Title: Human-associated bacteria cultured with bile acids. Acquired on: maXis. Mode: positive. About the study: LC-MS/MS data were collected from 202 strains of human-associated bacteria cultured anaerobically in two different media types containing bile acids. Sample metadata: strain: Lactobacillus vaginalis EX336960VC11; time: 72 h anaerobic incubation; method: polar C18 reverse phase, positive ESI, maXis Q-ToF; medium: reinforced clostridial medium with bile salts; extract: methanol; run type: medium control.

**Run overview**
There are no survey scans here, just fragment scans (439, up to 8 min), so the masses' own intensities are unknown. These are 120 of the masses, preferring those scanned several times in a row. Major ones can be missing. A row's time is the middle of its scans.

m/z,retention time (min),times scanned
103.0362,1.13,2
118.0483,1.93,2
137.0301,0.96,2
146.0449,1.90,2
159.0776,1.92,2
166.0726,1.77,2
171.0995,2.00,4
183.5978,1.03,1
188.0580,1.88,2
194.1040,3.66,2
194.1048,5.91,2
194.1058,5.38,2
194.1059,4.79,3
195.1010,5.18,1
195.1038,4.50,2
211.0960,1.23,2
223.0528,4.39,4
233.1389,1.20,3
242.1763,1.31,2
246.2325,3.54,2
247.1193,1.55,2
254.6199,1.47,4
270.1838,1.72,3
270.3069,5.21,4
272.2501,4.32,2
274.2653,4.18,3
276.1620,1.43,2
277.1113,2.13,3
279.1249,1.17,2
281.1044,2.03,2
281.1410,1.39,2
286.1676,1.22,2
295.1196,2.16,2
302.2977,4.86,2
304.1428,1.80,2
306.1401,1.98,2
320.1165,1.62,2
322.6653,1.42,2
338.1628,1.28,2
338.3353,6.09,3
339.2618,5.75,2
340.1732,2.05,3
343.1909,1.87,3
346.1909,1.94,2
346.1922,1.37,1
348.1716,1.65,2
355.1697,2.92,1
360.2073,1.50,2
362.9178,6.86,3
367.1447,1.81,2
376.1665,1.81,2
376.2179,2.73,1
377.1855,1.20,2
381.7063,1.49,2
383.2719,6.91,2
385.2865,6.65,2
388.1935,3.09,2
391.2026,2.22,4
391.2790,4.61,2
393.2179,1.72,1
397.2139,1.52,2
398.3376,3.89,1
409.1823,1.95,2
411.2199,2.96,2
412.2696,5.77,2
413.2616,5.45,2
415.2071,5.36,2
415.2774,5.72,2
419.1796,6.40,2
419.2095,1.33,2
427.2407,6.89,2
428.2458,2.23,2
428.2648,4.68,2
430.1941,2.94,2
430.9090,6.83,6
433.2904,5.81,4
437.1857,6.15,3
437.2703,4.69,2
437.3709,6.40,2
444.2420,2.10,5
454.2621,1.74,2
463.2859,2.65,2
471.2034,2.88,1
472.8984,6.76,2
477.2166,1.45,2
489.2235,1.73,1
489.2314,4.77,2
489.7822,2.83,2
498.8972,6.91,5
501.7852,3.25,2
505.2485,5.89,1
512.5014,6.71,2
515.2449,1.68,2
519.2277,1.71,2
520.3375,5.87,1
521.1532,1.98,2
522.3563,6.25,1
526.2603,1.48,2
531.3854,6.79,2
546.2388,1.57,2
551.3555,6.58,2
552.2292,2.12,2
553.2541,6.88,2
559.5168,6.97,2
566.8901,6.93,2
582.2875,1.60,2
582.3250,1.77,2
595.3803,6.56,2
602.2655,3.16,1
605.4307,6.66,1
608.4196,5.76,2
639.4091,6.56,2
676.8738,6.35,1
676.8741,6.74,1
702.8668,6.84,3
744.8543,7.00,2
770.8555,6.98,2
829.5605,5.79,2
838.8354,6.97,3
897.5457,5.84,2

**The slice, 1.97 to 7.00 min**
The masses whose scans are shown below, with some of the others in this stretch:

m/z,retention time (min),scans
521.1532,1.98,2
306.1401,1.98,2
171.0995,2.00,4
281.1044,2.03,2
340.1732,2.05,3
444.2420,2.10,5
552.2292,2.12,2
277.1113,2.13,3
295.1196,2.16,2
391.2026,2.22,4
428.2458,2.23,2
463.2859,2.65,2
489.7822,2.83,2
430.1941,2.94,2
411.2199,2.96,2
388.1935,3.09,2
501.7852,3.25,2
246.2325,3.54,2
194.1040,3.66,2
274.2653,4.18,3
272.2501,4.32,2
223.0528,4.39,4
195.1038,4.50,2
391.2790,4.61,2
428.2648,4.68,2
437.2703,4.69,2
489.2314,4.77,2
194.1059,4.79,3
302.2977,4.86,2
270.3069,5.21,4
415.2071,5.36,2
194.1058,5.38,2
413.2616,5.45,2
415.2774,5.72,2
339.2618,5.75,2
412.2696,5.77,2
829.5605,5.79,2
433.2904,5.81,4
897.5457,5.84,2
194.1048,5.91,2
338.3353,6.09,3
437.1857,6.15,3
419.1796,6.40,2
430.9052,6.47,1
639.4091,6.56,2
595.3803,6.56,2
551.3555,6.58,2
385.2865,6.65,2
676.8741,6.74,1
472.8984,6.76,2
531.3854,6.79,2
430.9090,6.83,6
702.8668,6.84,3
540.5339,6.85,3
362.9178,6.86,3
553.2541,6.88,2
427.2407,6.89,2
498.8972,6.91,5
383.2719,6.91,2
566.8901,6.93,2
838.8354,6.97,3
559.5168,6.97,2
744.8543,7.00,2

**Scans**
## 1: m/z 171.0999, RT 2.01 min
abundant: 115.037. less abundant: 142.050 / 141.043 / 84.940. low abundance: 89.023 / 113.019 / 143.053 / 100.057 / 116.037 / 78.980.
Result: Tentative composition C7H16NaO3+.
Assigned peaks: 115.037 C3H8NaO3+ (loss of C4H8)
Structure candidates for C7H16O3 [M+Na]+, most likely first: 3-[(2-methylpropan-2-yl)oxy]propane-1,2-diol, CC(C)(C)OCC(O)CO: 29%; 2-[(2-methylpropan-2-yl)oxy]propane-1,3-diol, CC(C)(C)OC(CO)CO: 6%; something else: 65%

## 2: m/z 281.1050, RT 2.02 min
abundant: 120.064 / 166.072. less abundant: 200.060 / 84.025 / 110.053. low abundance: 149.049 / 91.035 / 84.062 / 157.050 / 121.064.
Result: Probably not a sample metabolite as such: magnesium adduct ion, MgC11H19N3O2S+.

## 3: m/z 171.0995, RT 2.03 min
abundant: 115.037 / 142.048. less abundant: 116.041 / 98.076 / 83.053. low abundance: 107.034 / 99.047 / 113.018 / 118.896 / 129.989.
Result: Tentative composition C7H16NaO3+.
Assigned peaks: 115.037 C3H8NaO3+ (loss of C4H8)
Structure candidates for C7H16O3 [M+Na]+, most likely first: 3-[(2-methylpropan-2-yl)oxy]propane-1,2-diol, CC(C)(C)OCC(O)CO: 29%; 2-[(2-methylpropan-2-yl)oxy]propane-1,3-diol, CC(C)(C)OC(CO)CO: 6%; something else: 65%

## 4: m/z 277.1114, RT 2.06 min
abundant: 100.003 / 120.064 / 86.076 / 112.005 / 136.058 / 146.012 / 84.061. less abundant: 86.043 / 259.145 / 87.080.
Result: Unassigned.

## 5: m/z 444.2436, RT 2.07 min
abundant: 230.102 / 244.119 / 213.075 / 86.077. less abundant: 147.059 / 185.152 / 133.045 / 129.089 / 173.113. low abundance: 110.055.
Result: Likely formula C19H33N5O7 ([M+H]+, ion C19H34N5O7+). A better scan would help confirm this.
Assigned peaks: 244.119 C12H14N5O+; 230.102 C10H16NO5+; 213.075 C10H13O5+

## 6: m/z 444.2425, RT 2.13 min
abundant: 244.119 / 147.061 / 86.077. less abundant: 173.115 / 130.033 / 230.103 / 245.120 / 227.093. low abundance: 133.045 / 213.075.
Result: Tentative composition C19H34N5O7+. A better scan would help confirm this.
Assigned peaks: 213.075 C10H13O5+

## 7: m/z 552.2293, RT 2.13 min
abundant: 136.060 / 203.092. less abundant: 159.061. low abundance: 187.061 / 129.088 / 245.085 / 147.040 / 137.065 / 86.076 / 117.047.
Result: Tentative composition C23H38NO14+. A better scan would help confirm this.
Assigned peaks: 245.085 C7H17O9+; 203.092 C9H15O5+; 187.061 C8H11O5+; 136.060 C4H10NO4+

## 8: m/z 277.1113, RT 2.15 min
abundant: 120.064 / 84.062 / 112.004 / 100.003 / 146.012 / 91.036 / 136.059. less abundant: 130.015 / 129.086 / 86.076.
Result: Unassigned.

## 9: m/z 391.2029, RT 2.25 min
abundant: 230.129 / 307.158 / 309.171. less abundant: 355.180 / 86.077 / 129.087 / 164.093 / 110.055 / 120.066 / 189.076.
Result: Losses from the precursor: 2 H2O to 355.180. By mass alone: 120.066 C4H10NO3+.

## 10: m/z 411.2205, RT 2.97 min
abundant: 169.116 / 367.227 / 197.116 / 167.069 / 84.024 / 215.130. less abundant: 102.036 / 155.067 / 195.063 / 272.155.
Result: Tentative composition C23H28FN4O2+. A better scan would help confirm this.

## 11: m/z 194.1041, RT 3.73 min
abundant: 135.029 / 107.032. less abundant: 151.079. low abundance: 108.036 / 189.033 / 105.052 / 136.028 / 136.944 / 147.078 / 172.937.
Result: Tentative composition C8H12N5O+. A better scan would help confirm this. Some main peaks are unassigned, so the spectrum may be mixed.

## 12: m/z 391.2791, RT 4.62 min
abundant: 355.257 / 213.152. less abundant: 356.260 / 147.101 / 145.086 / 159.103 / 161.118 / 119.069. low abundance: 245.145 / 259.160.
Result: Losses from the precursor: 2 H2O to 355.257. By mass alone: 161.118 C8H17O3+.

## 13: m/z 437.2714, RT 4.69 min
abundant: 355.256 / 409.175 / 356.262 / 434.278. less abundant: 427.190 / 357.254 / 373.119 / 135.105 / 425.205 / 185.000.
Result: Tentative composition C25H41O4S+. A better scan would help confirm this. Some main peaks are unassigned, so the spectrum may be mixed.

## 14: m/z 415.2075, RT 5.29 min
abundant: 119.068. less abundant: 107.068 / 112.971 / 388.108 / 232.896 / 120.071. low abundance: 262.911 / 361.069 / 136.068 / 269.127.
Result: Tentative composition C22H32NaO6+. A better scan would help confirm this.

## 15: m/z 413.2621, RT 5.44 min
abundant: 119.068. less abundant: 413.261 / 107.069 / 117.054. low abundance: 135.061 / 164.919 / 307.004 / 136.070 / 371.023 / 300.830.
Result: By mass alone: 117.054 C5H9O3+, 107.069 C4H11O3+.

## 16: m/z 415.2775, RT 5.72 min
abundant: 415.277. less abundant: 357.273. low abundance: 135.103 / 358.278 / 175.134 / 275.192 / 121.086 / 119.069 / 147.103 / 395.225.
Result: By mass alone: 121.086 C5H13O3+.

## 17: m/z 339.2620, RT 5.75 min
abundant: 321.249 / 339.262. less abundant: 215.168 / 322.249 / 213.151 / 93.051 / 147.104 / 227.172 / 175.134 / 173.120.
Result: No annotation.

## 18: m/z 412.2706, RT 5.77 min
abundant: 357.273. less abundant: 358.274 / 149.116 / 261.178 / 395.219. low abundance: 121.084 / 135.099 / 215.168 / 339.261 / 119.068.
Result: By mass alone: 149.116 C7H17O3+.

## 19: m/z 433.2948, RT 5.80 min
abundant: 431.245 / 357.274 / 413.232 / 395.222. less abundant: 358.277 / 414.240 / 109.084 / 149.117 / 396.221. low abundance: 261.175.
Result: By mass alone: 149.117 C7H17O3+.

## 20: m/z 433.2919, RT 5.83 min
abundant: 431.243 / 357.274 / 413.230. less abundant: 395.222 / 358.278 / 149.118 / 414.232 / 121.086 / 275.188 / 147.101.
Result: Tentative composition C24H42NaO5+. This ion alone may not settle the call. Some main peaks are unassigned, so the spectrum may be mixed.

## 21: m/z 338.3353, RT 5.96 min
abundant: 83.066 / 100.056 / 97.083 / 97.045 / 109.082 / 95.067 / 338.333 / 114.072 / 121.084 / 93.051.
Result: No annotation.

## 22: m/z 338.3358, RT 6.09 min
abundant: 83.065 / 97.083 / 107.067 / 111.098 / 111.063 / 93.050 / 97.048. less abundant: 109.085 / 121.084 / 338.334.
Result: No confident match or formula.

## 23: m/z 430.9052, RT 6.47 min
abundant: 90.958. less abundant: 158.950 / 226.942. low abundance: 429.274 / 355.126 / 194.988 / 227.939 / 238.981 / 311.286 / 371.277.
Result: Reads as inorganic or metal-containing ion.

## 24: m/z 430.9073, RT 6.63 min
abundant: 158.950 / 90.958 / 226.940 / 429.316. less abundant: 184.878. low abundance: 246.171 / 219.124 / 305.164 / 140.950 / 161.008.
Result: Reads as inorganic or metal-containing ion.

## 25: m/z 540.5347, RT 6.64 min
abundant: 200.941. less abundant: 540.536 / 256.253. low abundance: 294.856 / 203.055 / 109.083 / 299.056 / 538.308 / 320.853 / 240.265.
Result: Tentative composition C34H70NO3+. A better scan would help confirm this. Some main peaks are unassigned, so the spectrum may be mixed.

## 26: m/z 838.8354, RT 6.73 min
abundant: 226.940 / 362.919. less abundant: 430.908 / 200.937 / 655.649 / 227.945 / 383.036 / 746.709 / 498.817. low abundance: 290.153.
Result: Reads as salt cluster ion. A better scan would help confirm this.

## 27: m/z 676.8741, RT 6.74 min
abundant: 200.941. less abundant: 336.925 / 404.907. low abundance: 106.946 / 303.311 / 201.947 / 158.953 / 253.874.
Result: Reads as inorganic or metal-containing ion. A better scan would help confirm this.

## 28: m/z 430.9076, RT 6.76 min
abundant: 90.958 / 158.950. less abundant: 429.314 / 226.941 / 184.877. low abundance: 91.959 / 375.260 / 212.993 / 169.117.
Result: Reads as inorganic or metal-containing ion.

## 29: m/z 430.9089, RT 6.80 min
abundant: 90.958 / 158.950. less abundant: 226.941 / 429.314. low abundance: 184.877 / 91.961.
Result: Reads as inorganic or metal-containing ion.

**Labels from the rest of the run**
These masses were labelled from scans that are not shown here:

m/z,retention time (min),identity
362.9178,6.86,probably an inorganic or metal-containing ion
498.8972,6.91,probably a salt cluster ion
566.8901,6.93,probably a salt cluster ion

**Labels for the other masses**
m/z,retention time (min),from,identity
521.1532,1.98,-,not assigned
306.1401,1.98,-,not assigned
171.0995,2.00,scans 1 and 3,tentatively C7H16NaO3+
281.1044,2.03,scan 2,probably a magnesium adduct ion
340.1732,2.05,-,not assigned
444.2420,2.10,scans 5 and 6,probably C19H33N5O7 [M+H]+
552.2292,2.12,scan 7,tentatively C23H38NO14+
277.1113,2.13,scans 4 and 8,not assigned
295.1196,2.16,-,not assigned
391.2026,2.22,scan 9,not assigned
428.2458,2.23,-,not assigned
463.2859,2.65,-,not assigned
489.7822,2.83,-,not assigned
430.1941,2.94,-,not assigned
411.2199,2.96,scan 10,tentatively C23H28FN4O2+
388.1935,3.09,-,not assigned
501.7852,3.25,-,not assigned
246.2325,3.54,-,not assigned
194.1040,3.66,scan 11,tentatively C8H12N5O+ (the spectrum may be mixed)
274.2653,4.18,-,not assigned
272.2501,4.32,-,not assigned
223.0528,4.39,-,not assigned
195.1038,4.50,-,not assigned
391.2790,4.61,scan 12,not assigned
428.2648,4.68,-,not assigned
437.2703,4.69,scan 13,tentatively C25H41O4S+ (the spectrum may be mixed)
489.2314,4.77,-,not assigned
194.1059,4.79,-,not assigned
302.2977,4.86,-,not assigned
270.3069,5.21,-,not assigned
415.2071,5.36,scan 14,tentatively C22H32NaO6+
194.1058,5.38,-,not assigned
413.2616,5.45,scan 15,not assigned
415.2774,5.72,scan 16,not assigned
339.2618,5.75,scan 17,not assigned
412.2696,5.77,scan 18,not assigned
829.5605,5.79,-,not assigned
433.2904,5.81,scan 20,tentatively C24H42NaO5+ (the spectrum may be mixed)
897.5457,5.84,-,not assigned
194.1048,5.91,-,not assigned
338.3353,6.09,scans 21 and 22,not assigned
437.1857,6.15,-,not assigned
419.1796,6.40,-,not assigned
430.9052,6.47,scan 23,probably an inorganic or metal-containing ion
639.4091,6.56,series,"probably a PEG-type polymer or detergent, in a series with steps of C2H4O"
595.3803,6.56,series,"probably a PEG-type polymer or detergent, in a series with steps of C2H4O"
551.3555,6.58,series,"probably a PEG-type polymer or detergent, in a series with steps of C2H4O"
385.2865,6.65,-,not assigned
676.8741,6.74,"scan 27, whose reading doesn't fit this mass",not assigned
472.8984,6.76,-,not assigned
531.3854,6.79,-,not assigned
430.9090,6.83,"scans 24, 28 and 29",probably an inorganic or metal-containing ion
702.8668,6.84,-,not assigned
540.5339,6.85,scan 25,tentatively C34H70NO3+ (the spectrum may be mixed)
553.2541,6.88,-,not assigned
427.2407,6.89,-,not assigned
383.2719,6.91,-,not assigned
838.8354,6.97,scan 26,probably a salt cluster ion
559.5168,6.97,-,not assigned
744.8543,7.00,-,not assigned